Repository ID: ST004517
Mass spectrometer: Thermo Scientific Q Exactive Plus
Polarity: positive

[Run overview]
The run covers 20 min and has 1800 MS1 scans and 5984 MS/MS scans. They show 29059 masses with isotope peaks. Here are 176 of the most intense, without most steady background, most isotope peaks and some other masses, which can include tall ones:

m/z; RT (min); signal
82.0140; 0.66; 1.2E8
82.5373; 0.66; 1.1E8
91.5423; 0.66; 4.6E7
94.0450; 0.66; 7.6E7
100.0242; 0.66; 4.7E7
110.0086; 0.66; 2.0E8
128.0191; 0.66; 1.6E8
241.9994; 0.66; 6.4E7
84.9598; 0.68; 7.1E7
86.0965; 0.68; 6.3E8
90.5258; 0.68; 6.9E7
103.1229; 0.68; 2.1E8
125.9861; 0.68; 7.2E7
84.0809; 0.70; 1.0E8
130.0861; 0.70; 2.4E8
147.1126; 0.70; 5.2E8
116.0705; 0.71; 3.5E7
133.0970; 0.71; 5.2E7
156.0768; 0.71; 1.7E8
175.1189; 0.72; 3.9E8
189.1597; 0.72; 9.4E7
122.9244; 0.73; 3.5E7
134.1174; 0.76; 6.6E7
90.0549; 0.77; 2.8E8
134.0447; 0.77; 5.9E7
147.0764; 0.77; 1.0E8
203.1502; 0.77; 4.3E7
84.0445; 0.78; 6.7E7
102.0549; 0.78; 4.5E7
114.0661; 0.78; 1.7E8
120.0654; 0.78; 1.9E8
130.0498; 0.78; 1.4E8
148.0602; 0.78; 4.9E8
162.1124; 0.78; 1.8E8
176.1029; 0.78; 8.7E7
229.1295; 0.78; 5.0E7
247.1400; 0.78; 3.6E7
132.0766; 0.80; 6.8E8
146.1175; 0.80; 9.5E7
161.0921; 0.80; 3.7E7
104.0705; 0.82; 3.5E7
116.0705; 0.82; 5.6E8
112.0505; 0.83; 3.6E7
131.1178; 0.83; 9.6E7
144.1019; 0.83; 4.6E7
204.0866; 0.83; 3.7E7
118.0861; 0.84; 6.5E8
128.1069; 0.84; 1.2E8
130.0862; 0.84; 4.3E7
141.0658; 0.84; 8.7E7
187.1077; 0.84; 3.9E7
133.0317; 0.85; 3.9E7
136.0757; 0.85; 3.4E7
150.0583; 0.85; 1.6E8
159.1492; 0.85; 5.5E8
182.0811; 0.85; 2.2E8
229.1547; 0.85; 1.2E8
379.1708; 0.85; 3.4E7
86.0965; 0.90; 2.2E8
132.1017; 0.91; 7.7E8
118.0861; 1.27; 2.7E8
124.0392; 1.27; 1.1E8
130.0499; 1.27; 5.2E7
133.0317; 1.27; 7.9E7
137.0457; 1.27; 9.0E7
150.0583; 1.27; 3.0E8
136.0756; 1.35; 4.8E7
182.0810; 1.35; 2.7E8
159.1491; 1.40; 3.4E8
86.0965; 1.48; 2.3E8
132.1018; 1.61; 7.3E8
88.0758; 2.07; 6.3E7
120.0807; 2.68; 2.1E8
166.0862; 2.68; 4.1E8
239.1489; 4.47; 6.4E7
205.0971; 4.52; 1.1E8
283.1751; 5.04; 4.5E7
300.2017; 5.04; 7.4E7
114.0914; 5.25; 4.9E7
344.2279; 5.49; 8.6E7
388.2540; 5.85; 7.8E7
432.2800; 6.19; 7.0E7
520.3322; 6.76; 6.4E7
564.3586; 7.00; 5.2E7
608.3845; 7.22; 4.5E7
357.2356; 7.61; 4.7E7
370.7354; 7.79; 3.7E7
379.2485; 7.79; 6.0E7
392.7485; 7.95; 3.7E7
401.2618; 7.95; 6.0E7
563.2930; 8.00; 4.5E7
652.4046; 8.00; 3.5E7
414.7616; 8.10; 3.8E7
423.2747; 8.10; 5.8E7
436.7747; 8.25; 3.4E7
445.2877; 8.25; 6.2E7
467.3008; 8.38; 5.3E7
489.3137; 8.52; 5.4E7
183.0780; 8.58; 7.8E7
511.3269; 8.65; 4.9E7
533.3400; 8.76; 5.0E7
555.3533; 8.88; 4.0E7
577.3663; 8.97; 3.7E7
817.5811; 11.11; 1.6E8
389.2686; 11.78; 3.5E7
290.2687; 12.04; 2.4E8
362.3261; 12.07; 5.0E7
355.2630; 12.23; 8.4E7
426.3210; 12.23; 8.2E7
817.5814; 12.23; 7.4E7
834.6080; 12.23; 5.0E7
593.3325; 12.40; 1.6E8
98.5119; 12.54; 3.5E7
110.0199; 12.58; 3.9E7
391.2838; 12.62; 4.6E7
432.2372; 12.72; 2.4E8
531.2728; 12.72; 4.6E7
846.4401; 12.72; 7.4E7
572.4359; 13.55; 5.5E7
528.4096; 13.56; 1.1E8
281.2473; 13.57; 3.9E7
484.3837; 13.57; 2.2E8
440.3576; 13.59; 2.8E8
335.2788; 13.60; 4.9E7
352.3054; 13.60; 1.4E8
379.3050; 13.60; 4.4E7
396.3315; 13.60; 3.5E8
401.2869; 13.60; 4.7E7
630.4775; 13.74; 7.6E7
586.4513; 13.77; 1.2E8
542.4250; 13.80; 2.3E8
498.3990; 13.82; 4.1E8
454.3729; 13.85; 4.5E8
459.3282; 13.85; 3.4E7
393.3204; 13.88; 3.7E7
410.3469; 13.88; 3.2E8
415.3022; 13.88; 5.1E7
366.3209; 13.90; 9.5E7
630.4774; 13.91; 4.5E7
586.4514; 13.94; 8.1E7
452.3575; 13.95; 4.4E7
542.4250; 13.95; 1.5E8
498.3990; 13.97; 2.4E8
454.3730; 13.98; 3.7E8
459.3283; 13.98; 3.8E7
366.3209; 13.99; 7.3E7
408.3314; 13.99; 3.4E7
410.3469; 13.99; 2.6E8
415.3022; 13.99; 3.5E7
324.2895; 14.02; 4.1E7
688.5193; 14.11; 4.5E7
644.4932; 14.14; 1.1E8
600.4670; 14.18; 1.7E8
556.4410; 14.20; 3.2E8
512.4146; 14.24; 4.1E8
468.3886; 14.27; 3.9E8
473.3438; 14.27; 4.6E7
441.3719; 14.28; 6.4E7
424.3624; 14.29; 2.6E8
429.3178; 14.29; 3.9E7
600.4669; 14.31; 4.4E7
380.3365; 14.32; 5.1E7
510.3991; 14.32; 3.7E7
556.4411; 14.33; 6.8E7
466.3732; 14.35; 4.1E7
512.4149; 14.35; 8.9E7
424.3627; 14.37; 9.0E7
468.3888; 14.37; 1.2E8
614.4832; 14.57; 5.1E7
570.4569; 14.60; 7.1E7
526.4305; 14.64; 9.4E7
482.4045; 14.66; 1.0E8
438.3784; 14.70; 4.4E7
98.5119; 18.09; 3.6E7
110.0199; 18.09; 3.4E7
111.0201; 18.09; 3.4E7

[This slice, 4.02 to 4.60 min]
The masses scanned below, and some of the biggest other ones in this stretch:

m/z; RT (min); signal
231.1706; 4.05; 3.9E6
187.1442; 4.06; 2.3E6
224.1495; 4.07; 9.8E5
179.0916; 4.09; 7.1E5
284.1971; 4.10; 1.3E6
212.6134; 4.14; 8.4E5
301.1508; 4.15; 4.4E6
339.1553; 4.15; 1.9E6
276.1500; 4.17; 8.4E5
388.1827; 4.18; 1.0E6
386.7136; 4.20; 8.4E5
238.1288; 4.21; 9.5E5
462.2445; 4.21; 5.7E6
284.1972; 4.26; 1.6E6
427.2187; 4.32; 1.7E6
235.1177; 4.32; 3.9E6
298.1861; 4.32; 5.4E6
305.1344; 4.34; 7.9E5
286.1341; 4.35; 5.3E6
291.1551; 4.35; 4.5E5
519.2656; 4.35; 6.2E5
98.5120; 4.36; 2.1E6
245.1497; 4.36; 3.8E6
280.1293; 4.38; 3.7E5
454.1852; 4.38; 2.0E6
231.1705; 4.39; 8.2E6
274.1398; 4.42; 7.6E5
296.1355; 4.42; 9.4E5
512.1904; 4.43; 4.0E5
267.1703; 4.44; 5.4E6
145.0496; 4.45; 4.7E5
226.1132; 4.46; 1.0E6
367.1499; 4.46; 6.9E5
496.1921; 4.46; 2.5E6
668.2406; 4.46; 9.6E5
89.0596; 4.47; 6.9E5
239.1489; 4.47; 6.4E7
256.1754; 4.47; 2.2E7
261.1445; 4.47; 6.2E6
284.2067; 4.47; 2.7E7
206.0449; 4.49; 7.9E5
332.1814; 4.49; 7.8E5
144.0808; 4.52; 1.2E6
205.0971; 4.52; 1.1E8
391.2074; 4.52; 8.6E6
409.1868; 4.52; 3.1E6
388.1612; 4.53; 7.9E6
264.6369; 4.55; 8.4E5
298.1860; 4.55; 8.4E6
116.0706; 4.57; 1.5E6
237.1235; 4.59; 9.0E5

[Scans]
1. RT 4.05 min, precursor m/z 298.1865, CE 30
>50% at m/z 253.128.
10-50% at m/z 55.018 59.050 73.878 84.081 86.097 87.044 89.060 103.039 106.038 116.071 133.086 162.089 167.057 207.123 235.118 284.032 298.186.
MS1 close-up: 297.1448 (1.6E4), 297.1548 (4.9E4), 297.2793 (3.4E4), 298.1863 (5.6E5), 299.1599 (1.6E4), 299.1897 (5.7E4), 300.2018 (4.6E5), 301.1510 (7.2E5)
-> Ion formula C12H28NO7+; adduct and structure open. Estimated probability 0.95.
Peak assignments: 298.186: C12H28NO7+ precursor; 253.128: C10H21O7+ (loss of C2H7N); 235.118: C10H19O6+; 207.123: C9H19O5+ (loss of C3H9NO2); 103.039: C4H7O3+; 89.060: C4H9O2+; 87.044: C4H7O2+; 59.050: C3H7O+; 55.018: C3H3O+

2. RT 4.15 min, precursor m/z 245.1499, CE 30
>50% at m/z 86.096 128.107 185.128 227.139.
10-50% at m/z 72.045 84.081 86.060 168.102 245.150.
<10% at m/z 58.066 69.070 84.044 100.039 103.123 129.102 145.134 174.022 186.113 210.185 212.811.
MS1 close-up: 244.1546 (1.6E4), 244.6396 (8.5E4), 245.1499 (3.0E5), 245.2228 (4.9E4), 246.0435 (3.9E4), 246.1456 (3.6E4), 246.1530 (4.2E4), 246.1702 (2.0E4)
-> C11H21N2O4+; most likely C11H20N2O4 as [M+H]+. No structure assigned. Estimated probability 0.98.
Peak assignments: 245.150: C11H21N2O4+ precursor; 227.139: C11H19N2O3+ (loss of H2O); 186.113: C9H16NO3+ (loss of C2H5NO); 185.128: C9H17N2O2+ (loss of C2H4O2); 168.102: C9H14NO2+ (loss of C2H7NO2); 145.134: C7H17N2O+ (loss of C4H4O3); 129.102: C6H13N2O+ (loss of C5H8O3); 128.107: C7H14NO+ (loss of C4H7NO3); 103.123: C5H15N2+ (loss of C6H6O4); 100.039: C4H6NO2+ (loss of C7H15NO2); 86.096: C5H12N+ (loss of C6H9NO4); 86.060: C4H8NO+ (loss of C7H13NO3); 84.081: C5H10N+ (loss of C6H11NO4); 84.044: C4H6NO+ (loss of C7H15NO3); 72.045: C3H6NO+ (loss of C8H15NO3); 69.070: C5H9+ (loss of C6H12N2O4); 58.066: C3H8N+ (loss of C8H13NO4)
Candidates for C11H20N2O4 [M+H]+, with the chance of each: CC(=O)NCCCCCNC(=O)CCC(=O)O (in silico): 22%; not listed: 78%

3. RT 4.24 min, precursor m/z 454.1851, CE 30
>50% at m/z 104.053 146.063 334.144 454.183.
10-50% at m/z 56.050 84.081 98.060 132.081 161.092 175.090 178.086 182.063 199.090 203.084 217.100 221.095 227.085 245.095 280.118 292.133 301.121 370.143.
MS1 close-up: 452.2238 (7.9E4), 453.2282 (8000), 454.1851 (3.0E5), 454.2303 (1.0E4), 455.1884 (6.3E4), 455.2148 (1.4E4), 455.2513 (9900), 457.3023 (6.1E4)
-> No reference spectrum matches. Tentative formulas, best first: C17H32N3O9S+ 0.29. Neutral losses: C6H10O5 to 292.133. By mass alone: 161.092 C6H13N2O3+, 132.081 C9H10N+, 98.060 C5H8NO+, 84.081 C5H10N+, 56.050 C3H6N+.

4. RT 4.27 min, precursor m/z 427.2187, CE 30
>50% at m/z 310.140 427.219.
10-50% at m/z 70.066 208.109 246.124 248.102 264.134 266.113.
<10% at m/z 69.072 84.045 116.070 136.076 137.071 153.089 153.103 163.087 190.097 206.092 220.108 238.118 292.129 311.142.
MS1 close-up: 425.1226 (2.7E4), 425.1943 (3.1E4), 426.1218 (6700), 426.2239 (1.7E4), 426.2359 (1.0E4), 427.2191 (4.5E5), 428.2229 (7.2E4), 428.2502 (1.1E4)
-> Ion formula C19H31N4O7+; adduct and structure open. Another ion of the same compound would help confirm this. Estimated probability 0.93.
Peak assignments: 427.219: C19H31N4O7+ precursor; 310.140: C14H20N3O5+ (loss of C5H11NO2); 292.129: C14H18N3O4+ (loss of C5H13NO3); 266.113: C12H16N3O4+ (loss of C7H15NO3); 264.134: C13H18N3O3+ (loss of C6H13NO4); 246.124: C13H16N3O2+ (loss of C6H15NO5); 238.118: C11H16N3O3+ (loss of C8H15NO4); 220.108: C11H14N3O2+; 208.109: C10H14N3O2+; 206.092: C10H12N3O2+; 190.097: C10H12N3O+; 163.087: C9H11N2O+; 153.103: C8H13N2O+; 137.071: C7H9N2O+; 136.076: C8H10NO+; 116.070: C5H10NO2+; 84.045: C4H6NO+; 70.066: C4H8N+

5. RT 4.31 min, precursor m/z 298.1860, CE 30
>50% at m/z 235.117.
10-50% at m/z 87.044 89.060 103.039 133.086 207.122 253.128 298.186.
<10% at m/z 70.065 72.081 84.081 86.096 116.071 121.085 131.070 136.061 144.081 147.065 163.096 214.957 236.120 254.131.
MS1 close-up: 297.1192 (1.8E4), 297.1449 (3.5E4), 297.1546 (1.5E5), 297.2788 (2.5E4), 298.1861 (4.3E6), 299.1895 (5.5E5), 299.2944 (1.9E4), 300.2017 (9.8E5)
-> C12H28NO7+; most likely C12H24O7 as [M+NH4]+. No structure assigned. Estimated probability 0.88.
Peak assignments: 298.186: C12H28NO7+ precursor; 253.128: C10H21O7+ (loss of C2H7N); 235.117: C10H19O6+; 207.122: C9H19O5+ (loss of C3H9NO2); 131.070: C6H11O3+; 121.085: C5H13O3+ (loss of C7H15NO4); 103.039: C4H7O3+; 89.060: C4H9O2+; 87.044: C4H7O2+

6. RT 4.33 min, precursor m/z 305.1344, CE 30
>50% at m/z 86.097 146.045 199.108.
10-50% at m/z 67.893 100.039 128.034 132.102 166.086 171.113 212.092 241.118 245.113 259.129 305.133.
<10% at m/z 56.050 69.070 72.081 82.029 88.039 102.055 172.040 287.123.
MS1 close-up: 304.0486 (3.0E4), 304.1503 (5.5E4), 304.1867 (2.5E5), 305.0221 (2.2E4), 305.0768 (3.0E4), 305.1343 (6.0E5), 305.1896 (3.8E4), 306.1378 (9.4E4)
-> C12H21N2O7+; most likely C12H20N2O7 as [M+H]+. No structure assigned. Estimated probability 1.00. Class: Carboxylic acids and derivatives.
Peak assignments: 305.133: C12H21N2O7+ precursor; 287.123: C12H19N2O6+ (loss of H2O); 259.129: C11H19N2O5+ (loss of CH2O2); 245.113: C10H17N2O5+ (loss of C2H4O2); 241.118: C11H17N2O4+ (loss of CH2O2 + H2O); 212.092: C10H14NO4+ (loss of C2H7NO3); 199.108: C9H15N2O3+ (loss of C3H6O4); 172.040: C10H6NO2+; 171.113: C8H15N2O2+ (loss of C4H6O5); 166.086: C9H12NO2+ (loss of C3H9NO5); 146.045: C5H8NO4+ (loss of C7H13NO3); 132.102: C6H14NO2+ (loss of C6H7NO5); 128.034: C5H6NO3+ (loss of C7H15NO4); 102.055: C4H8NO2+; 100.039: C4H6NO2+; 88.039: C3H6NO2+; 86.097: C5H12N+; 82.029: C4H4NO+; 72.081: C4H10N+; 69.070: C5H9+; 56.050: C3H6N+
Candidates for C12H20N2O7 [M+H]+, with the chance of each: CCC(C)C(NC(=O)C(CC(=O)O)NCC(=O)O)C(=O)O (in silico): 6%; CC(C)CC(NC(=O)C(CC(=O)O)NCC(=O)O)C(=O)O: 4%; CCC(C)C(NC(=O)CNC(CC(=O)O)C(=O)O)C(=O)O (in silico): 4%; not listed: 86%

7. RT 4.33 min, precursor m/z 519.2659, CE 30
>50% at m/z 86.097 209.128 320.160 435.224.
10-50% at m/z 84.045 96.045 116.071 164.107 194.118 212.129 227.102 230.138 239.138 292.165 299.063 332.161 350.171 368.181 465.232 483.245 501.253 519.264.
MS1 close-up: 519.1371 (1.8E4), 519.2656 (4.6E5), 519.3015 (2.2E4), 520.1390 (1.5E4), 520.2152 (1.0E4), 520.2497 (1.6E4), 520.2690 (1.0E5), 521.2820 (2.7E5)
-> Best ion formula, uncertain: C22H39N4O10+. The call may need more than this one scan. Estimated probability 0.54.
Peak assignments: 519.264: C22H39N4O10+ precursor; 501.253: C22H37N4O9+ (loss of H2O); 483.245: C22H35N4O8+ (loss of 2 H2O); 465.232: C19H35N3O10+•; 368.181: C17H26N3O6+ (loss of C5H13NO4); 332.161: C19H24O5+•; 299.063: C12H13NO8+•; 292.165: C15H22N3O3+; 239.138: C12H19N2O3+; 230.138: C11H20NO4+; 227.102: C10H15N2O4+; 212.129: C11H18NO3+; 209.128: C11H17N2O2+; 194.118: C11H16NO2+; 164.107: C10H14NO+; 116.071: C5H10NO2+; 96.045: C5H6NO+; 86.097: C5H12N+; 84.045: C4H6NO+

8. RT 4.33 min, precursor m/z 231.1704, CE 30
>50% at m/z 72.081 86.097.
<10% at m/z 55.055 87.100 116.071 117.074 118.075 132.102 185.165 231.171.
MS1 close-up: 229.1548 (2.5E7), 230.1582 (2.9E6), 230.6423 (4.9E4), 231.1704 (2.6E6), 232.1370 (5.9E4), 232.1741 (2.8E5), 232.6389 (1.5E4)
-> C11H23N2O3+; most likely C11H22N2O3 as [M+H]+. No structure assigned. Estimated probability 0.99. Class: Carboxylic acids and derivatives.
Peak assignments: 231.171: C11H23N2O3+ precursor; 132.102: C6H14NO2+ (loss of C5H9NO); 86.097: C5H12N+ (loss of C6H11NO3); 72.081: C4H10N+ (loss of C7H13NO3); 55.055: C4H7+ (loss of C7H16N2O3)
Candidates for C11H22N2O3 [M+H]+, with the chance of each: Valylleucine, CC(C)CC(NC(=O)C(N)C(C)C)C(=O)O: 8%; ValylIsoleucine, CCC(C)C(NC(=O)C(N)C(C)C)C(=O)O: 5%; not listed: 87%

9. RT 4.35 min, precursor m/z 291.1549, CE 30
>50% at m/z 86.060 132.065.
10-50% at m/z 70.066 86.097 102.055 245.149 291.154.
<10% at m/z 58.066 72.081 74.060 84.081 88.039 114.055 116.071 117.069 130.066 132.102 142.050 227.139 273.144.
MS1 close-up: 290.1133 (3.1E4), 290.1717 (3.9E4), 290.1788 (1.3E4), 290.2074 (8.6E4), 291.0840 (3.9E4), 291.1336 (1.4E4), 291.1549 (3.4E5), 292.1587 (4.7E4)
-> C12H23N2O6+; most likely C12H22N2O6 as [M+H]+. No structure assigned. Estimated probability 0.99. Class: Carboxylic acids and derivatives.
Peak assignments: 291.154: C12H23N2O6+ precursor; 273.144: C12H21N2O5+ (loss of H2O); 245.149: C11H21N2O4+ (loss of CH2O2); 227.139: C11H19N2O3+ (loss of CH2O2 + H2O); 142.050: C6H8NO3+ (loss of C6H15NO3); 132.102: C6H14NO2+ (loss of C6H9NO4); 132.065: C5H10NO3+ (loss of C7H13NO3); 116.071: C5H10NO2+ (loss of C7H13NO4); 102.055: C4H8NO2+ (loss of C8H15NO4); 86.097: C5H12N+; 86.060: C4H8NO+; 84.081: C5H10N+; 74.060: C3H8NO+; 70.066: C4H8N+; 58.066: C3H8N+
Candidates for C12H22N2O6 [M+H]+, with the chance of each: CCC(C)C(NC(=O)CNC(C(=O)O)C(C)O)C(=O)O (in silico): 7%; CC(C)CC(NC(=O)CNC(C(=O)O)C(C)O)C(=O)O (in silico): 6%; not listed: 87%

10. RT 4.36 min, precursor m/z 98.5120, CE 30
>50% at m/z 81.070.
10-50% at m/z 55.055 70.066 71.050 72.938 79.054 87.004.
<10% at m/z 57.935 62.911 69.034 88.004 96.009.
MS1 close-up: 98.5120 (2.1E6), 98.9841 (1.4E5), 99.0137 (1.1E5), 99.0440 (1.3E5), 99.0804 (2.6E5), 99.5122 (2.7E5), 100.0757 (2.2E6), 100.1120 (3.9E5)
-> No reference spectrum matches. Formula: undetermined.

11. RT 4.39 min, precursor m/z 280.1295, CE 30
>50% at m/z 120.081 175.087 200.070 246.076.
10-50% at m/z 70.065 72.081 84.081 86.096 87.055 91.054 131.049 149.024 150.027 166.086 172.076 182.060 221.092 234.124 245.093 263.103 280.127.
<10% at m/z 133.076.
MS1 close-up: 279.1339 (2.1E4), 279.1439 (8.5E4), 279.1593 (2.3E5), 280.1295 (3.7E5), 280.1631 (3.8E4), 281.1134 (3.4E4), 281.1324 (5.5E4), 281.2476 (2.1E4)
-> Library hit: asparaginyl-phenylalanine; C13H17N3O4; [M+H]+; NC(=O)CC(N)C(=O)NC(Cc1ccccc1)C(=O)O.
Peak assignments: 280.127: C13H18N3O4+ precursor; 263.103: C13H15N2O4+ (loss of NH3); 245.093: C13H13N2O3+ (loss of H2O + NH3); 234.124: C12H16N3O2+ (loss of CH2O2); 221.092: C11H13N2O3+ (piece *C(N)C(=O)NC(Cc1ccccc1)C(=O)O); 200.070: C12H10NO2+; 182.060: C12H8NO+; 175.087: C10H11N2O+ (loss of C3H7NO3); 172.076: C11H10NO+ (loss of C2H8N2O3); 166.086: C9H12NO2+ (piece *NC(Cc1ccccc1)C(=O)O); 149.024: C8H5O3+ (loss of C5H13N3O); 131.049: C9H7O+ (loss of C4H11N3O3); 120.081: C8H10N+ phenylalanine immonium; 91.054: C7H7+ benzyl/tropylium; 87.055: C3H7N2O+ (loss of C10H11NO3); 86.096: C5H12N+ (loss of C8H6N2O4); 84.081: C5H10N+ (loss of C8H8N2O4); 72.081: C4H10N+; 70.065: C4H8N+

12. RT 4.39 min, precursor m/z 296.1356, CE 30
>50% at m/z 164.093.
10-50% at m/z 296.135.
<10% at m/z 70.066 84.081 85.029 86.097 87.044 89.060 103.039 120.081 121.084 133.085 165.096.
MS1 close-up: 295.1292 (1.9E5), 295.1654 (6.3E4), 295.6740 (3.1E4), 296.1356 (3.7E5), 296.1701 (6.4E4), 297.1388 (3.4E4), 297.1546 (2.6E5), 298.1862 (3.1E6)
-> Tentatively N6,N6-Dimethyladenosine, CN(C)c1ncnc2c1ncn2C1OC(CO)C(O)C1O or a related isomer (C12H17N5O4, [M+H]+). Estimated probability 0.52.
Peak assignments: 296.135: C12H18N5O4+ precursor; 164.093: C7H10N5+ (loss of C5H8O4); 103.039: C4H7O3+ (loss of C8H11N5O); 89.060: C4H9O2+
Candidates for C12H17N5O4 [M+H]+, with the chance of each: N6,N6-Dimethyladenosine, CN(C)c1ncnc2c1ncn2C1OC(CO)C(O)C1O: 37%; not listed: 63%

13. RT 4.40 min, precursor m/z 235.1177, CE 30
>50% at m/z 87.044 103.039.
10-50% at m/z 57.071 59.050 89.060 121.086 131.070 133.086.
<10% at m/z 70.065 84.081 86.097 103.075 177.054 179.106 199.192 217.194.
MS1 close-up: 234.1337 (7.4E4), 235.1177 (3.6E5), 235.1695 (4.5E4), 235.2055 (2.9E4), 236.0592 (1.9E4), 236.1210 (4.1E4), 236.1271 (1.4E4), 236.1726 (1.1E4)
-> Comes out with scan 5, whose fragments include this mass, so it may be a piece broken off in the ion source. From this scan alone: C10H19O6+; most likely C10H18O6 as [M+H]+. No structure assigned. Estimated probability 0.70.
Peak assignments: 131.070: C6H11O3+ (loss of C4H8O3); 121.086: C5H13O3+ (loss of C5H6O3); 103.075: C5H11O2+ (loss of C5H8O4); 103.039: C4H7O3+ (loss of C6H12O3); 89.060: C4H9O2+ (loss of C6H10O4); 87.044: C4H7O2+ (loss of C6H12O4); 59.050: C3H7O+ (loss of C7H12O5); 57.071: C4H9+ (loss of C6H10O6)
Candidates, with the chance of each: O=C1COCCOCCOCCOCCO1 as [M+H]+ (in silico): 12%; O=C(CO)OCCOCCOCCOCCO as [M+H-H2O]+: 5%; not listed: 83%

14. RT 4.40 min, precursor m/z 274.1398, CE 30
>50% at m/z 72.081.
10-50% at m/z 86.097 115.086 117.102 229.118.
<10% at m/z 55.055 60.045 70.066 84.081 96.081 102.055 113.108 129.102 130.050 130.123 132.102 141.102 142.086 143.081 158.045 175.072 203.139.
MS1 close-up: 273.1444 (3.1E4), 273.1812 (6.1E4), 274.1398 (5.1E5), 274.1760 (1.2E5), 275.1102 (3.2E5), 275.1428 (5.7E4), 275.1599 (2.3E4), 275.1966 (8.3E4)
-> C11H20N3O5+; most likely C11H19N3O5 as [M+H]+. No structure assigned. Estimated probability 0.97. Class: Carboxylic acids and derivatives.
Peak assignments: 229.118: C10H17N2O4+ (loss of CH3NO); 158.045: C6H8NO4+ (loss of C5H12N2O); 143.081: C6H11N2O2+ (loss of C5H9NO3); 141.102: C7H13N2O+ (loss of C4H7NO4); 132.102: C6H14NO2+ (loss of C5H6N2O3); 130.050: C5H8NO3+ (loss of C6H12N2O2); 117.102: C5H13N2O+ (loss of C6H7NO4); 115.086: C5H11N2O+ (loss of C6H9NO4); 96.081: C6H10N+ (loss of C5H10N2O5); 86.097: C5H12N+ (loss of C6H8N2O5); 72.081: C4H10N+; 70.066: C4H8N+; 55.055: C4H7+

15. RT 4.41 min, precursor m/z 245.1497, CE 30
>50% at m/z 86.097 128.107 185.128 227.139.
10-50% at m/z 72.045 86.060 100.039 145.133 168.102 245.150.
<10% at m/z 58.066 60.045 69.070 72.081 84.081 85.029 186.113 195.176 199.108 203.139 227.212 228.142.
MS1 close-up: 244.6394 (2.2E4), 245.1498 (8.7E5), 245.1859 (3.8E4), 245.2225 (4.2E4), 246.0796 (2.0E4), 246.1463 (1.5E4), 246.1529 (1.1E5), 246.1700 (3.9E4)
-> Ion formula C11H21N2O4+; adduct and structure open. Estimated probability 1.00. Class: Fatty Acyls.
Peak assignments: 245.150: C11H21N2O4+ precursor; 227.139: C11H19N2O3+ (loss of H2O); 186.113: C9H16NO3+ (loss of C2H5NO); 185.128: C9H17N2O2+ (loss of C2H4O2); 168.102: C9H14NO2+ (loss of C2H7NO2); 145.133: C7H17N2O+ (loss of C4H4O3); 128.107: C7H14NO+ (loss of C4H7NO3); 100.039: C4H6NO2+ (loss of C7H15NO2); 86.097: C5H12N+ (loss of C6H9NO4); 86.060: C4H8NO+ (loss of C7H13NO3); 85.029: C4H5O2+ (loss of C7H16N2O2); 84.081: C5H10N+ (loss of C6H11NO4); 72.045: C3H6NO+ (loss of C8H15NO3); 69.070: C5H9+ (loss of C6H12N2O4); 60.045: C2H6NO+ (loss of C9H15NO3); 58.066: C3H8N+ (loss of C8H13NO4)

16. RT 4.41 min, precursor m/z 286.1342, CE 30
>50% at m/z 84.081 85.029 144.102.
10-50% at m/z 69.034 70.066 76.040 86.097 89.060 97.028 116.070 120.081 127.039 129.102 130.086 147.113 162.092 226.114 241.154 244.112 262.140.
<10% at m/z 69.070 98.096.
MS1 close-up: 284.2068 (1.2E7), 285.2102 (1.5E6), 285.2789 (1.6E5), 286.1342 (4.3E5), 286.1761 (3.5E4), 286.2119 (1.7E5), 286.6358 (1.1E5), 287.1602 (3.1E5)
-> Likely multiply charged ion. Another ion of the same compound would help confirm this. Estimated probability 0.90.

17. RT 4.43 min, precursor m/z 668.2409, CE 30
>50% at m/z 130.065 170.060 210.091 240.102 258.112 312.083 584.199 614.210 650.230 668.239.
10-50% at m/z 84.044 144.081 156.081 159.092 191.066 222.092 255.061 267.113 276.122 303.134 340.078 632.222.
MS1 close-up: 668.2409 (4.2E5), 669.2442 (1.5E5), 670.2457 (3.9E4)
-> C31H37F3N3O10+ fits the precursor's mass; [M+H]+ of C31H36F3N3O10. Structure not assigned.
Peak assignments: 668.239: C31H37F3N3O10+ precursor; 650.230: C31H35F3N3O9+ (loss of H2O); 632.222: C31H33F3N3O8+ (loss of 2 H2O); 614.210: C31H31F3N3O7+ (loss of 3 H2O); 584.199: C30H29F3N3O6+; 303.134: C16H19N2O4+; 276.122: C13H17F3NO2+; 267.113: C16H15N2O2+; 258.112: C15H16NO3+; 240.102: C15H14NO2+; 210.091: C14H12NO+; 170.060: C11H8NO+; 156.081: C11H10N+; 144.081: C10H10N+; 130.065: C9H8N+; 84.044: C4H6NO+

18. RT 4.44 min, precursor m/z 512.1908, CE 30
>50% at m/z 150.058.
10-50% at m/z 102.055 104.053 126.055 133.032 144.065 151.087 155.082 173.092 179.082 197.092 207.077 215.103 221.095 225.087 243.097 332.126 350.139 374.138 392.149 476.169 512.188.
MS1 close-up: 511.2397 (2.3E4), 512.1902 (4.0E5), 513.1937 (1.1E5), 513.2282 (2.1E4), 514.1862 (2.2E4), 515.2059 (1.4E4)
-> Best ion formula, uncertain: C19H34N3O11S+. Estimated probability 0.53.
Peak assignments: 512.188: C19H34N3O11S+ precursor; 476.169: C19H30N3O9S+ (loss of 2 H2O); 392.149: C15H26N3O7S+ (loss of C4H8O4); 374.138: C15H24N3O6S+ (loss of C4H10O5); 350.139: C13H24N3O6S+ (loss of C6H10O5); 332.126: C13H22N3O5S+ (loss of C6H12O6); 243.097: C10H15N2O5+; 225.087: C10H13N2O4+; 215.103: C9H15N2O4+; 207.077: C10H11N2O3+; 197.092: C9H13N2O3+; 179.082: C9H11N2O2+; 173.092: C7H13N2O3+; 155.082: C7H11N2O2+; 151.087: C8H11N2O+; 150.058: C5H12NO2S+; 144.065: C6H10NO3+; 133.032: C5H9O2S+; 126.055: C6H8NO2+; 104.053: C4H10NS+; 102.055: C4H8NO2+

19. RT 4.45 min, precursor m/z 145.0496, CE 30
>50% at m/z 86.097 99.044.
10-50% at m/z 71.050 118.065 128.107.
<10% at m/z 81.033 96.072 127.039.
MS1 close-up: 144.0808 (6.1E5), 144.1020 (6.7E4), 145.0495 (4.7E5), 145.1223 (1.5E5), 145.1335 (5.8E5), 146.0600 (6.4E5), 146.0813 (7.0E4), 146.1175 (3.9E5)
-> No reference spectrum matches. Formula: undetermined. Neutral losses: CH2O2 to 99.044. By mass alone: 127.039 C6H7O3+, 99.044 C5H7O2+, 81.033 C5H5O+, 71.050 C4H7O+. The spectrum may be mixed.

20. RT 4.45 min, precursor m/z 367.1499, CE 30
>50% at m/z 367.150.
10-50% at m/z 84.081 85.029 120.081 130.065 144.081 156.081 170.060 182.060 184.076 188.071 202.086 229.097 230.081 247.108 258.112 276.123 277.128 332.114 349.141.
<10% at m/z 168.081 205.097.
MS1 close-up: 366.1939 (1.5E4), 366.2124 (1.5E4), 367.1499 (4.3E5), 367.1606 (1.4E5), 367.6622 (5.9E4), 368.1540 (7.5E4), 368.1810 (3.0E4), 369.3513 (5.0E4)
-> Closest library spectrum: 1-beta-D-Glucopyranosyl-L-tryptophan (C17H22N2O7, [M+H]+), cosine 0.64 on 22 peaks; too weak to name it. Tentative formulas, best first: C17H23N2O7+ 0.93. If right, neutral C17H22N2O7, [M+H]+. Under C17H23N2O7+: peaks explained: 349.141 C17H21N2O6+, 332.114 C17H18NO6+, 276.123 C15H18NO4+, 258.112 C15H16NO3+, 247.108 C13H15N2O3+, 230.081 C13H12NO3+, 229.097 C13H13N2O2+, 205.097 C11H13N2O2+, 202.086 C12H12NO2+, 188.071 C11H10NO2+, 184.076 C12H10NO+, 182.060 C12H8NO+, 170.060 C11H8NO+, 168.081 C12H10N+, 156.081 C11H10N+, 144.081 C10H10N+, 130.065 C9H8N+, 120.081 C8H10N+, 85.029 C4H5O2+, 84.081 C5H10N+. Neutral losses: H2O + NH3 to 332.114, C6H10O5 to 205.097.

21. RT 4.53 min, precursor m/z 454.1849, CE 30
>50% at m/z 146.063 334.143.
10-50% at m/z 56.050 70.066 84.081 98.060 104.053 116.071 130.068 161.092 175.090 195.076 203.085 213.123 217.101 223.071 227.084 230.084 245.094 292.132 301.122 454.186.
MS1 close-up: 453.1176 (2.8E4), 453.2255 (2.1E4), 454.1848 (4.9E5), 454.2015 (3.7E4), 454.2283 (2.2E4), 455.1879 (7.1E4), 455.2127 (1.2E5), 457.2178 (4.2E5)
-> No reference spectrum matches. Tentative formulas, best first: C17H32N3O9S+ 0.23. Neutral losses: C6H10O5 to 292.132. By mass alone: 161.092 C6H13N2O3+, 116.071 C5H10NO2+, 98.060 C5H8NO+, 84.081 C5H10N+, 70.066 C4H8N+, 56.050 C3H6N+. Commonly read as 70.066 (proline immonium), though other structures fit.

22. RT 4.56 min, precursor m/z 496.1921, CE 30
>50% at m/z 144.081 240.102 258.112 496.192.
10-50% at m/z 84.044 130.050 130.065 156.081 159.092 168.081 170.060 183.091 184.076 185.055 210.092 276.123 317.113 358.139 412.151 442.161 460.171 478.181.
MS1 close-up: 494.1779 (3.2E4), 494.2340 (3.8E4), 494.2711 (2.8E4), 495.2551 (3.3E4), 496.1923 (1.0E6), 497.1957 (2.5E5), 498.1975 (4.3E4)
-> C22H30N3O10+; most likely C22H29N3O10 as [M+H]+. No structure assigned. Estimated probability 0.97.
Peak assignments: 496.192: C22H30N3O10+ precursor; 478.181: C22H28N3O9+ (loss of H2O); 460.171: C22H26N3O8+ (loss of 2 H2O); 442.161: C22H24N3O7+ (loss of 3 H2O); 412.151: C21H22N3O6+; 358.139: C18H20N3O5+ (loss of C4H10O5); 317.113: C16H17N2O5+ (loss of C6H13NO5); 276.123: C15H18NO4+; 258.112: C15H16NO3+; 240.102: C15H14NO2+; 210.092: C14H12NO+; 185.055: C7H9N2O4+; 184.076: C12H10NO+; 183.091: C12H11N2+; 170.060: C11H8NO+; 168.081: C12H10N+; 159.092: C10H11N2+; 156.081: C11H10N+; 144.081: C10H10N+; 130.065: C9H8N+; 130.050: C5H8NO3+; 84.044: C4H6NO+

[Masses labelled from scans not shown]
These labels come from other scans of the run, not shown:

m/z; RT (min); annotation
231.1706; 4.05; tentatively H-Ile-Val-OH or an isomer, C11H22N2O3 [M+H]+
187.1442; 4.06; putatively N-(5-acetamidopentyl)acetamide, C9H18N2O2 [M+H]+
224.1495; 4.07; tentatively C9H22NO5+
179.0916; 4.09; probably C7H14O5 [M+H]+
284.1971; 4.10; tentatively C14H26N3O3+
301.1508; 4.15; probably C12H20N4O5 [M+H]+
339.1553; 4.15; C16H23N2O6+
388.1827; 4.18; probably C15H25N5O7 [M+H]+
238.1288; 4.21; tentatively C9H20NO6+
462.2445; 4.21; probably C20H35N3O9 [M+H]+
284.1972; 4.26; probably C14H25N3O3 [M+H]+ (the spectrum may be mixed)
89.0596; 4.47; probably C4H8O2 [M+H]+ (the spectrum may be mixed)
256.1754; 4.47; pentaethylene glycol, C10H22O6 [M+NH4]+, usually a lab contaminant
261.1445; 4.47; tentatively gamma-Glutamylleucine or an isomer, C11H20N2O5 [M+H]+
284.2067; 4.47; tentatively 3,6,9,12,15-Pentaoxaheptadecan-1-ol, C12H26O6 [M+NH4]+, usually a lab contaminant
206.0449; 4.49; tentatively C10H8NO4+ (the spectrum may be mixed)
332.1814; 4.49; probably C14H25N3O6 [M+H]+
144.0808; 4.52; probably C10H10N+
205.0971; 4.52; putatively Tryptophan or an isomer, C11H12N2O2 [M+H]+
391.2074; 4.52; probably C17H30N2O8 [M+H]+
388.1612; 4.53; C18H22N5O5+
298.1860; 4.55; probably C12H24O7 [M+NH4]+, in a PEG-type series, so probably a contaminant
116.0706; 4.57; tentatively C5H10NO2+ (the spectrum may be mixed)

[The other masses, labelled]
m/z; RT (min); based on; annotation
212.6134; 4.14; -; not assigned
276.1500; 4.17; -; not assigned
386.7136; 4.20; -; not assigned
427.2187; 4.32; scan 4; probably C19H31N4O7+
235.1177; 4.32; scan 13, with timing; C10H19O6+, probably an in-source fragment of the molecule that gives 298.1861 (C12H24O7), in a PEG-type series, so probably a contaminant
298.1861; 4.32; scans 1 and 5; probably C12H24O7 [M+NH4]+, in a PEG-type series, so probably a contaminant
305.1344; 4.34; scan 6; probably C12H20N2O7 [M+H]+
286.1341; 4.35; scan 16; probably a multiply charged ion
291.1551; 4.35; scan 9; probably C12H22N2O6 [M+H]+
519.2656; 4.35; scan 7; tentatively C22H39N4O10+
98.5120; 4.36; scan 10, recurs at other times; not assigned (perhaps background, or a peak's tail)
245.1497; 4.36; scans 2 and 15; probably C11H20N2O4 [M+H]+
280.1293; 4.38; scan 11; putatively asparaginyl-phenylalanine, C13H17N3O4 [M+H]+
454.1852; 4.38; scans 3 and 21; not assigned
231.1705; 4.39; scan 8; probably C11H22N2O3 [M+H]+
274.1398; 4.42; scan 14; probably C11H19N3O5 [M+H]+
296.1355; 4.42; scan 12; tentatively N6,N6-Dimethyladenosine or an isomer, C12H17N5O4 [M+H]+
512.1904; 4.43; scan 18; tentatively C19H34N3O11S+
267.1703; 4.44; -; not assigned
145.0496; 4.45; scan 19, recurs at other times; not assigned (perhaps background, or a peak's tail)
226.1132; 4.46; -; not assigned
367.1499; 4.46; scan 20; not assigned
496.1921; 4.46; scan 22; probably C22H29N3O10 [M+H]+
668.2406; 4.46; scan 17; probably C31H36F3N3O10 [M+H]+
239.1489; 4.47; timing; probably [M+H]+ of the molecule that gives 256.1754 (pentaethylene glycol), usually a lab contaminant
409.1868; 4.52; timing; probably [2M+H]+ of the molecule that gives 205.0971 (putatively Tryptophan or an isomer)
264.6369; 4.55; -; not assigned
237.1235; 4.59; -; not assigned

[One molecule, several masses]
- At 4.32 min, 2 masses probably come from one molecule, C12H24O7, in a PEG-type series, so probably a contaminant: 298.1861 [M+NH4]+ and 235.1177 fragment.
- At 4.47 min, 2 masses probably come from one molecule, pentaethylene glycol (C10H22O6), usually a lab contaminant: 256.1754 [M+NH4]+ and 239.1489 [M+H]+.
- At 4.52 min, 2 masses probably come from one molecule, putatively Tryptophan or an isomer (C11H12N2O2): 205.0971 [M+H]+ and 409.1868 [2M+H]+.